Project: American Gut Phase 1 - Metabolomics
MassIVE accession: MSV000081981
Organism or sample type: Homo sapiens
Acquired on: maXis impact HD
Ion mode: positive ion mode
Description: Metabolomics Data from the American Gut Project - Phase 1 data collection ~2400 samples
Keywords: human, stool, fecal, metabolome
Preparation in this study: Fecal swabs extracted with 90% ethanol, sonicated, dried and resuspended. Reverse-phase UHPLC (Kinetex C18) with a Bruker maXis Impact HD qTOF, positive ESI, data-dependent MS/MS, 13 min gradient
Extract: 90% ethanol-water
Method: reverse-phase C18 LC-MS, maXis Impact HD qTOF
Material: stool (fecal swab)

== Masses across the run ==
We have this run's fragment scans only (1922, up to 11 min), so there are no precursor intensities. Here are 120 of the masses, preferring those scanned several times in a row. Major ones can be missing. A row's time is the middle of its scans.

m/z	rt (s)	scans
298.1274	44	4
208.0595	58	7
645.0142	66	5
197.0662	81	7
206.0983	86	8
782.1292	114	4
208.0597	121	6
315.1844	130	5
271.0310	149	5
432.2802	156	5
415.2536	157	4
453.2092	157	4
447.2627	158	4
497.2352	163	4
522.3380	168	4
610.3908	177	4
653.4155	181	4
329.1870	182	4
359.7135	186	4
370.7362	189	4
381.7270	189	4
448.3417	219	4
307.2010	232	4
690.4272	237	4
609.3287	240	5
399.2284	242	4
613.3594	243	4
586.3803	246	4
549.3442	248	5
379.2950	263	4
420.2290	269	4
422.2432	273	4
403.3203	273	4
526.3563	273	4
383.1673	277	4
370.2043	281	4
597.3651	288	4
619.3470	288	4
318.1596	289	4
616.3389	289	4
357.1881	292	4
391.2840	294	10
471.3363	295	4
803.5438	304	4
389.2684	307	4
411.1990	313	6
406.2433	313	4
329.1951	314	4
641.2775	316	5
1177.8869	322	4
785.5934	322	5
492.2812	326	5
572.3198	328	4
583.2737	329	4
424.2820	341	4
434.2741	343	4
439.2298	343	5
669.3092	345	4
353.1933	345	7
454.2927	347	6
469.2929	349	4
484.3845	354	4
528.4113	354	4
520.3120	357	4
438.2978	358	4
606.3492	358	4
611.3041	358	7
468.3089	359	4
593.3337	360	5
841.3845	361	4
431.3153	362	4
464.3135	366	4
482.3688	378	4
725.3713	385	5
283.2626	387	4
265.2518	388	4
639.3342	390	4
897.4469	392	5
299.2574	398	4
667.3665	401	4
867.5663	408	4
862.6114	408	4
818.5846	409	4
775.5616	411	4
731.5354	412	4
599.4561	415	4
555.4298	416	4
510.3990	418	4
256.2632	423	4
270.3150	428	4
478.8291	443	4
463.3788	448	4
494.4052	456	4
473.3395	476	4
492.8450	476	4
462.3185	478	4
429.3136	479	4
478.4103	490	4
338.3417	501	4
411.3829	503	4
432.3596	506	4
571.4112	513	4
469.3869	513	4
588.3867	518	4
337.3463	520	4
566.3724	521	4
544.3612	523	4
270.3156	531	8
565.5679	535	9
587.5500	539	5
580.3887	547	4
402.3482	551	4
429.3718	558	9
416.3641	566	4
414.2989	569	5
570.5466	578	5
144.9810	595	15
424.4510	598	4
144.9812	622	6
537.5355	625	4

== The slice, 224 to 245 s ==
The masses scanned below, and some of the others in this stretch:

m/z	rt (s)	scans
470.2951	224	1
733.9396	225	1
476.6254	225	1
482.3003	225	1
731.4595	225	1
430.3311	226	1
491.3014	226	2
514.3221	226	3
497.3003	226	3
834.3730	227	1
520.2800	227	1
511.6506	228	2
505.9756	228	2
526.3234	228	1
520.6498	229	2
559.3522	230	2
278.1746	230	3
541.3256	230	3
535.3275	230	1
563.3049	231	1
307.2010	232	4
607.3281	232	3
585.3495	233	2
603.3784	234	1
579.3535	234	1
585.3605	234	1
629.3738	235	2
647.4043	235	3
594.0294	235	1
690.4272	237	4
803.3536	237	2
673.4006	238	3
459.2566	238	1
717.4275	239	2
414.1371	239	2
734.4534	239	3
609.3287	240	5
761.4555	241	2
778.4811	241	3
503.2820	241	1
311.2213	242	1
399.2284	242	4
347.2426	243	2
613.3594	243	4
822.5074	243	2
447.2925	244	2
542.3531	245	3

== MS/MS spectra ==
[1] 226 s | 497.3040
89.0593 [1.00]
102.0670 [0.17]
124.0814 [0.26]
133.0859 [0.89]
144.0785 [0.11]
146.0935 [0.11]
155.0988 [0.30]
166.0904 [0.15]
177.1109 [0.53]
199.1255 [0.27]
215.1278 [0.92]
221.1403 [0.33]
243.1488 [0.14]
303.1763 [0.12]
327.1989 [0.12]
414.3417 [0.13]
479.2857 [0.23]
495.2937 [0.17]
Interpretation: Low-mass fragments fit 133.0859 C6H13O3+, 89.0593 C4H9O2+.

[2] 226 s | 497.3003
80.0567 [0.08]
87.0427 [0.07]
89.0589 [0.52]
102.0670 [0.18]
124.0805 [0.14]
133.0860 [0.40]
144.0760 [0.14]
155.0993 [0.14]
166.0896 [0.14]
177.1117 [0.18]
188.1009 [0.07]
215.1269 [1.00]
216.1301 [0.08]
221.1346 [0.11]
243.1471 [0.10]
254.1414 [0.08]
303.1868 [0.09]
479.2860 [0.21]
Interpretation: Mass differences fit H2O to 479.2860. Low-mass fragments fit 144.0760 C5H10N3O2+, 133.0860 C6H13O3+, 89.0589 C4H9O2+.

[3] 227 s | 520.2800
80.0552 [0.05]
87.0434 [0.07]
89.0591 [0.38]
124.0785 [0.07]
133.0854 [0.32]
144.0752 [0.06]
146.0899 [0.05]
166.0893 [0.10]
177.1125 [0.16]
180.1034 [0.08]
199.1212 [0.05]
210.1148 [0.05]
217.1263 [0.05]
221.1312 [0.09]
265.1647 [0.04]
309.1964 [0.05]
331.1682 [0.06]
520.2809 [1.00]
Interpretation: Low-mass fragments fit 133.0854 C6H13O3+, 89.0591 C4H9O2+, 87.0434 C4H7O2+.

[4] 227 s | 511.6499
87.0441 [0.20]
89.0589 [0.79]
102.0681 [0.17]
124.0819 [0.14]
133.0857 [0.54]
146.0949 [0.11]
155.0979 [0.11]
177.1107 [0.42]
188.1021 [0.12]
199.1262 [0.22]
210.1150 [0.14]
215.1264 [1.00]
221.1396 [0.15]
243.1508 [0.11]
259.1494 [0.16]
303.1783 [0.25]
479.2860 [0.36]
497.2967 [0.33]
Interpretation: Low-mass fragments fit 146.0949 C10H12N+, 133.0857 C6H13O3+, 89.0589 C4H9O2+, 87.0441 C4H7O2+.

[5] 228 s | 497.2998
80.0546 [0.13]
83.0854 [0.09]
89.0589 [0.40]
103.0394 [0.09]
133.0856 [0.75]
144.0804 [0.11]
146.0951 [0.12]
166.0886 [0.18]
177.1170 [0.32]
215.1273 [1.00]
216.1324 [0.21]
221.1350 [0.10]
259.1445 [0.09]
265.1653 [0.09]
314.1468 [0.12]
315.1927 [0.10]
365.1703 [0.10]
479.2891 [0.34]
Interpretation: Low-mass fragments fit 146.0951 C10H12N+, 144.0804 C10H10N+, 133.0856 C6H13O3+, 89.0589 C4H9O2+, 83.0854 C6H11+.

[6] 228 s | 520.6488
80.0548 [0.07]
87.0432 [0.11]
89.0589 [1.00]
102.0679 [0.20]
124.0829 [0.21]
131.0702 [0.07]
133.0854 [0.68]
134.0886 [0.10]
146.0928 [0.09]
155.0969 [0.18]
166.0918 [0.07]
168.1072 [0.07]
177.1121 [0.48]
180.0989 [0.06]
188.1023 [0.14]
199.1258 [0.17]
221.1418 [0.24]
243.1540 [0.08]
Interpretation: Low-mass fragments fit 133.0854 C6H13O3+, 131.0702 C6H11O3+, 89.0589 C4H9O2+, 87.0432 C4H7O2+.

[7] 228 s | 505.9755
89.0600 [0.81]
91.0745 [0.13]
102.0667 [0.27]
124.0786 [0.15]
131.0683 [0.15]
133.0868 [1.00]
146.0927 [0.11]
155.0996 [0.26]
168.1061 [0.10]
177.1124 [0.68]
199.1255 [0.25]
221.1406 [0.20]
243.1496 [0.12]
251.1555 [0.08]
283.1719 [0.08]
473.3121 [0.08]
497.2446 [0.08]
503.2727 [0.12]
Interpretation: Low-mass fragments fit 91.0745 C4H11O2+, 89.0600 C4H9O2+.

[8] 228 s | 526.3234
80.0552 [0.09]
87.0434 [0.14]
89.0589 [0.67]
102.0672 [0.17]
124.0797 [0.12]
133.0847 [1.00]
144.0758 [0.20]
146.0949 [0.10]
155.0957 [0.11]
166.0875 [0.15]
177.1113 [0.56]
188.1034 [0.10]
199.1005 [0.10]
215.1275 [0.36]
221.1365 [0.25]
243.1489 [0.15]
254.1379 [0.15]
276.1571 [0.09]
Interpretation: Low-mass fragments fit 146.0949 C10H12N+, 144.0758 C5H10N3O2+, 89.0589 C4H9O2+, 87.0434 C4H7O2+.

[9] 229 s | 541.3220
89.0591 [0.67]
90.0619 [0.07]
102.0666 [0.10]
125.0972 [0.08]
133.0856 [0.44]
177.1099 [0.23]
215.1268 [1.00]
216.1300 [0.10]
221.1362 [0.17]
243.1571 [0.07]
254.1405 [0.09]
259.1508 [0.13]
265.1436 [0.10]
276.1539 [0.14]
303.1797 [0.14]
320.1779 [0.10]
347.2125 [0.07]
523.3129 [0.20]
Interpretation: Best ion formula, uncertain: C25H49O12+.
Peak formulas, by exact mass:
303.1797: C15H27O6+
243.1571: C13H23O4+
221.1362: C10H21O5+
215.1268: C11H19O4+
133.0856: C6H13O3+
89.0591: C4H9O2+
Chance of each structure for C25H48O12 [M+H]+:
O=C(O)CCCCCCCC(=O)OCCOCCOCCOCCOCCOCCOCCOCCO (in silico) 0.17
none of these 0.83

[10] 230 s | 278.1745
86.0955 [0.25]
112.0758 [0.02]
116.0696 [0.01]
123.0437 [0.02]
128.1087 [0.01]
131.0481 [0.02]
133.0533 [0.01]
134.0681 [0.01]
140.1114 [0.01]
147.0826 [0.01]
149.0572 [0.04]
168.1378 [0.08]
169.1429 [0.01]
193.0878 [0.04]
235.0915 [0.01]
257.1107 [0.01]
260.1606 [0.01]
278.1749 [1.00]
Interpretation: Likely O=C(CCCCc1ccc(O)c(O)c1)N1CCCCC1 (C16H23NO3, [M+H]+).
Peak formulas, by exact mass:
278.1749: C16H24NO3+ precursor
168.1378: C10H18NO+ (*CCCCC(=O)N1CCCCC1)
131.0481: C9H7O+
123.0437: C7H7O2+ (*Cc1ccc(O)c(O)c1)
116.0696: C5H10NO2+
112.0758: C6H10NO+ (*C(=O)N1CCCCC1)
86.0955: C5H12N+ (*N1CCCCC1)
Chance of each structure for C16H23NO3 [M+H]+:
O=C(CCCCc1ccc(O)c(O)c1)N1CCCCC1 0.71
none of these 0.29

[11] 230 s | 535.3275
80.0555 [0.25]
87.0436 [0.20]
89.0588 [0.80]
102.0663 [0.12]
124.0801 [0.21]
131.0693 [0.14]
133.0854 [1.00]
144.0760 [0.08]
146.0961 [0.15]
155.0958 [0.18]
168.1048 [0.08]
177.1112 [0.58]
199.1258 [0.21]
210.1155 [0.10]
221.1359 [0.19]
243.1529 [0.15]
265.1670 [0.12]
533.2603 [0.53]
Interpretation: Best ion formula, uncertain: C30H47O8+. This scan alone may not settle the call.
Peak formulas, by exact mass:
131.0693: C6H11O3+
87.0436: C4H7O2+

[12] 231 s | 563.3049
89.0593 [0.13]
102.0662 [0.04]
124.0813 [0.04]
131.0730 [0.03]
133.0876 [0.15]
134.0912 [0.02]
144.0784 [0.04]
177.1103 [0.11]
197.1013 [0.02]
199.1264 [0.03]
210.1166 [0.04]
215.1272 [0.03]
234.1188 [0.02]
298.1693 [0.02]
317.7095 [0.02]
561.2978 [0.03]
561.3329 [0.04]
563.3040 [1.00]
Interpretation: Best ion formula, uncertain: C25H48NaO12+. Another ion of the same compound would help confirm this.

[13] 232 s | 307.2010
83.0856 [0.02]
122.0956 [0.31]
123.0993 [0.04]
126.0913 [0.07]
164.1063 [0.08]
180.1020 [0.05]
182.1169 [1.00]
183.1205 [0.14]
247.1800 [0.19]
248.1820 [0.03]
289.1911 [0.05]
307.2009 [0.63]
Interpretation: Best ion formula, uncertain: C17H27N2O3+.
Peak formulas, by exact mass:
307.2009: C17H27N2O3+ precursor
247.1800: C15H23N2O+ loss of C2H4O2
182.1169: C10H16NO2+
164.1063: C10H14NO+
126.0913: C7H12NO+
122.0956: C8H12N+

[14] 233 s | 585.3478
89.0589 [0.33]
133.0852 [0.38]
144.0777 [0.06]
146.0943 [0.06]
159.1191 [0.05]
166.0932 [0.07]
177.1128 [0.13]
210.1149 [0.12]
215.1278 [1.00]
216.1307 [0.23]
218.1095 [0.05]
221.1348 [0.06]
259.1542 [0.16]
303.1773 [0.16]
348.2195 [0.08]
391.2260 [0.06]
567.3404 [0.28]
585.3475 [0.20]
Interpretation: Best ion formula, uncertain: C27H53O13+. This scan alone may not settle the call.

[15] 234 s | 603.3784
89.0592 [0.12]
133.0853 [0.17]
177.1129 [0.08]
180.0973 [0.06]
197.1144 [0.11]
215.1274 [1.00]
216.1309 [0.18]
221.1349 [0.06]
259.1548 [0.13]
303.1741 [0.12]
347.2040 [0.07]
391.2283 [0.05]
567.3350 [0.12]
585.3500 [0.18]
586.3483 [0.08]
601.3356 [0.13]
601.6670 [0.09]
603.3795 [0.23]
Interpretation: Low-mass fragments fit 133.0853 C6H13O3+, 89.0592 C4H9O2+.

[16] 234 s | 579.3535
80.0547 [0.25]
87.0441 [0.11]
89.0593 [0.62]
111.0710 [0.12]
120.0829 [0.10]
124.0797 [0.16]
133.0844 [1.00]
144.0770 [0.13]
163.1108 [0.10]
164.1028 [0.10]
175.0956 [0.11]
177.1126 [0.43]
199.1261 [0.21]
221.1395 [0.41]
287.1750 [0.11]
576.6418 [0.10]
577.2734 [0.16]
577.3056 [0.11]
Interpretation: Best ion formula, uncertain: C32H51O9+. This scan alone may not settle the call.
Peak formulas, by exact mass:
175.0956: C8H15O4+
163.1108: C11H15O+
87.0441: C4H7O2+

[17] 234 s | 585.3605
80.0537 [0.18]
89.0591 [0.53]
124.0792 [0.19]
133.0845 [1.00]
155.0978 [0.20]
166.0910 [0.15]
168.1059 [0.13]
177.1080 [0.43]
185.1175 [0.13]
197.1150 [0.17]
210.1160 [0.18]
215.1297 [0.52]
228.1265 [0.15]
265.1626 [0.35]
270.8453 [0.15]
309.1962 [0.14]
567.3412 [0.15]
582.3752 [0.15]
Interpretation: Low-mass fragments fit 89.0591 C4H9O2+.

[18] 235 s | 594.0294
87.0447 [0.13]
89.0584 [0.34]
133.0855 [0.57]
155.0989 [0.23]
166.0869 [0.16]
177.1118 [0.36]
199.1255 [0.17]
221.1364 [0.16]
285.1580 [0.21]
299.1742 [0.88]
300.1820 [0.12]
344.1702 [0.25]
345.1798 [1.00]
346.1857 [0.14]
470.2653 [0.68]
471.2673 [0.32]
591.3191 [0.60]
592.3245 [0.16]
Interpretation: Best ion formula, uncertain: C25H20BrF3N3O4S+. Another ion of the same compound would help confirm this. Much of the strong signal is not assigned to this ion.

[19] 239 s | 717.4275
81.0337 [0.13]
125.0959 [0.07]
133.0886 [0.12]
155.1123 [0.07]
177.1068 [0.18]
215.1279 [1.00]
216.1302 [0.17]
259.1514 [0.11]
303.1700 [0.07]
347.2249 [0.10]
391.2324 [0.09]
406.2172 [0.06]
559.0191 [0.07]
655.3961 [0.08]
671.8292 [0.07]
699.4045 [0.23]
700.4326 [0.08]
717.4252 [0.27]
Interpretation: Composition C33H65O16+; not identified further. This scan alone may not settle the call.

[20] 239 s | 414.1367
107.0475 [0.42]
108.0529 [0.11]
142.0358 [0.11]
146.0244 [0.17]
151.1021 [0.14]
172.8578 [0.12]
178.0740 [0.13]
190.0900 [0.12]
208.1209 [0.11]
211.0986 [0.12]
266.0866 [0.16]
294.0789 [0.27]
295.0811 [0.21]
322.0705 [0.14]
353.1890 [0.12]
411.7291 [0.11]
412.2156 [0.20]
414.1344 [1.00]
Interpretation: Unknown.

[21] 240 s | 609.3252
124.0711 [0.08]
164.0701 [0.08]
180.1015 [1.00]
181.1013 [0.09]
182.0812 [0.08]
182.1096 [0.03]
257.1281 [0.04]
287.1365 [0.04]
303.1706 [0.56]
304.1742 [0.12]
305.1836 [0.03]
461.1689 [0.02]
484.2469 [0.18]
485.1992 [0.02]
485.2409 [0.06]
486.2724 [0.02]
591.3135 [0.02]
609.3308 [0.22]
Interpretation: Ion C33H45N4O7+, likely [M+H]+ of C33H44N4O7; structure open. Class: Tetrapyrroles and derivatives.
Peak formulas, by exact mass:
609.3308: C33H45N4O7+ precursor
485.2409: C30H33N2O4+
484.2469: C31H34NO4+
303.1706: C20H21N3+•
257.1281: C15H17N2O2+
180.1015: C10H14NO2+
164.0701: C9H10NO2+

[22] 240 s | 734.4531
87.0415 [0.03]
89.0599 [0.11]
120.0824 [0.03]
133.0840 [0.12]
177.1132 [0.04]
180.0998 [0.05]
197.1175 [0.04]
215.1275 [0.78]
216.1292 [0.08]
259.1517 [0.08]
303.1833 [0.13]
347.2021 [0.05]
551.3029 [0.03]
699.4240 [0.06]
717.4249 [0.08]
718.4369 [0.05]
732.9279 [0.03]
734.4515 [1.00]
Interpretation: Ion C33H68NO16+, likely [M+NH4]+ of C33H64O16; structure open. This scan alone may not settle the call.
Peak formulas, by exact mass:
734.4515: C33H68NO16+ precursor
717.4249: C33H65O16+ loss of NH3
259.1517: C13H23O5+
215.1275: C11H19O4+
89.0599: C4H9O2+

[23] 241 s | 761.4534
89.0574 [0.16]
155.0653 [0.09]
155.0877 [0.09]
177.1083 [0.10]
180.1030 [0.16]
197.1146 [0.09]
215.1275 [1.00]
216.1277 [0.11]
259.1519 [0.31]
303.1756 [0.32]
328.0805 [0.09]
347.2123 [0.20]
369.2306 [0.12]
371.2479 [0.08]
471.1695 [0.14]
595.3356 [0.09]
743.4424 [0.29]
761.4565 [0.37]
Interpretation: Composition C35H69O17+; not identified further. This scan alone may not settle the call.

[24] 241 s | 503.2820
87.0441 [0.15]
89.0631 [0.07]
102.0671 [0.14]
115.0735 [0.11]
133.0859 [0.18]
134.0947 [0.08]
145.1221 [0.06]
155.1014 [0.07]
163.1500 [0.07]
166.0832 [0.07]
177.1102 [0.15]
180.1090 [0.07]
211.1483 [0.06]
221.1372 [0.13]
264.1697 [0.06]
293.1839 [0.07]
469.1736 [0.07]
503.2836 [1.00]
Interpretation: Low-mass fragments fit 145.1221 C8H17O2+, 133.0859 C6H13O3+, 87.0441 C4H7O2+.

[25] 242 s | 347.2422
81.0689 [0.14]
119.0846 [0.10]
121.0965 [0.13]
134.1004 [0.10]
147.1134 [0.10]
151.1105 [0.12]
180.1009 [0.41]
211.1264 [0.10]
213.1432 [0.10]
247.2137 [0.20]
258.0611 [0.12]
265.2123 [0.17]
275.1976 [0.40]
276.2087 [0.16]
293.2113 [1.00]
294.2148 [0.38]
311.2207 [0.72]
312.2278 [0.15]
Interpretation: Best ion formula, uncertain: C18H35O6+.

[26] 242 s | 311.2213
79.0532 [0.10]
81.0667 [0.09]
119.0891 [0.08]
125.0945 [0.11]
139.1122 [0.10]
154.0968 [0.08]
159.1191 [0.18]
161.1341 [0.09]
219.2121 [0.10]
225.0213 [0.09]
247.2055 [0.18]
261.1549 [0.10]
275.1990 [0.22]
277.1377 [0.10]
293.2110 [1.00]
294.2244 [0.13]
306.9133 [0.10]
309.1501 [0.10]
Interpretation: Ion C18H31O4+, likely [M+H]+ of C18H30O4; structure open.
Peak formulas, by exact mass:
293.2110: C18H29O3+ loss of H2O
275.1990: C18H27O2+ loss of 2 H2O
247.2055: C17H27O+ loss of CH2O2 + H2O
125.0945: C8H13O+
79.0532: C6H7+

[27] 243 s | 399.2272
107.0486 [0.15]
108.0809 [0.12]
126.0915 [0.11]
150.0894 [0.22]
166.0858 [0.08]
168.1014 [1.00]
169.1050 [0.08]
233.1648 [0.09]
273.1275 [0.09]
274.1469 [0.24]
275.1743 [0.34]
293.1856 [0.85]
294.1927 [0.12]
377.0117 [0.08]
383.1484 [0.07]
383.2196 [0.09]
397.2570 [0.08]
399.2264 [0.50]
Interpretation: Ion C23H31N2O4+, likely [M+H]+ of C23H30N2O4; structure open.
Peak formulas, by exact mass:
399.2264: C23H31N2O4+ precursor
294.1927: C16H26N2O3+•
293.1856: C16H25N2O3+
275.1743: C16H23N2O2+
168.1014: C9H14NO2+
166.0858: C9H12NO2+
126.0915: C7H12NO+
108.0809: C7H10N+
107.0486: C7H7O+

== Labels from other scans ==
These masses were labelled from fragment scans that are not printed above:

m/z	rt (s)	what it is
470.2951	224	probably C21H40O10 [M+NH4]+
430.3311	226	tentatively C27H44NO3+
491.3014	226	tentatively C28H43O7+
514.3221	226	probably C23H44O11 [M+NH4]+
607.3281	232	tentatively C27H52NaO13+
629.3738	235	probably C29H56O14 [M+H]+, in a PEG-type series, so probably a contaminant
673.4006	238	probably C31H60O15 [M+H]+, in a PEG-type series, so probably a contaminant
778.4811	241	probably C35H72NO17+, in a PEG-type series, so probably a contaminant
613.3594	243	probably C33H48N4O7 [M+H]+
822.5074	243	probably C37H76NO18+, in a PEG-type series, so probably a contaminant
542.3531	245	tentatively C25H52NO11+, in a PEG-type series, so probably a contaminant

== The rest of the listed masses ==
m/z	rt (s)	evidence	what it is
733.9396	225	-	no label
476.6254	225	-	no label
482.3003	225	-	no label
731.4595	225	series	likely an ethoxylated polymer, one of a series 44.026 Da apart in neutral mass
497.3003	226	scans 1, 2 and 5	no label
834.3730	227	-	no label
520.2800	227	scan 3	no label
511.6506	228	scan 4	no label
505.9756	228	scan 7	no label
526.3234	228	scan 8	no label
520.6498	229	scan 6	no label
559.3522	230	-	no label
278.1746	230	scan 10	likely O=C(CCCCc1ccc(O)c(O)c1)N1CCCCC1, C16H23NO3 [M+H]+
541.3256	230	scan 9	tentatively C25H49O12+
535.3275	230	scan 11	tentatively C30H47O8+
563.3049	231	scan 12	tentatively C25H48NaO12+
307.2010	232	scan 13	tentatively C17H27N2O3+
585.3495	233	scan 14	tentatively C27H53O13+, in a PEG-type series, so probably a contaminant
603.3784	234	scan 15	no label
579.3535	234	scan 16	tentatively C32H51O9+
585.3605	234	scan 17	no label
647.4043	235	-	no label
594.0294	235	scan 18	tentatively C25H20BrF3N3O4S+ (the spectrum may be mixed)
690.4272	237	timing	probably [M+NH4]+ of the molecule that gives 673.4006 (C31H60O15), in a PEG-type series, so probably a contaminant
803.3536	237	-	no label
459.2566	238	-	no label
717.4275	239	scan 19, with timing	probably [M+H]+ of the molecule that gives 734.4534 (C33H64O16), in a PEG-type series, so probably a contaminant
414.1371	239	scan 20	no label
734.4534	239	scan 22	probably C33H64O16 [M+NH4]+, in a PEG-type series, so probably a contaminant
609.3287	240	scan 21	probably C33H44N4O7 [M+H]+
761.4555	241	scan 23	probably C35H69O17+, in a PEG-type series, so probably a contaminant
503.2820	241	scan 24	no label
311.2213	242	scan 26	probably C18H30O4 [M+H]+
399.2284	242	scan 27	probably C23H30N2O4 [M+H]+
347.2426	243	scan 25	tentatively C18H35O6+
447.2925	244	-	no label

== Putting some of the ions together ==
- At 238 s, 2 masses probably come from one molecule, C31H60O15, in a PEG-type series, so probably a contaminant: 673.4006 [M+H]+ and 690.4272 [M+NH4]+.
- At 239 s, 2 masses probably come from one molecule, C33H64O16, in a PEG-type series, so probably a contaminant: 734.4534 [M+NH4]+ and 717.4275 [M+H]+.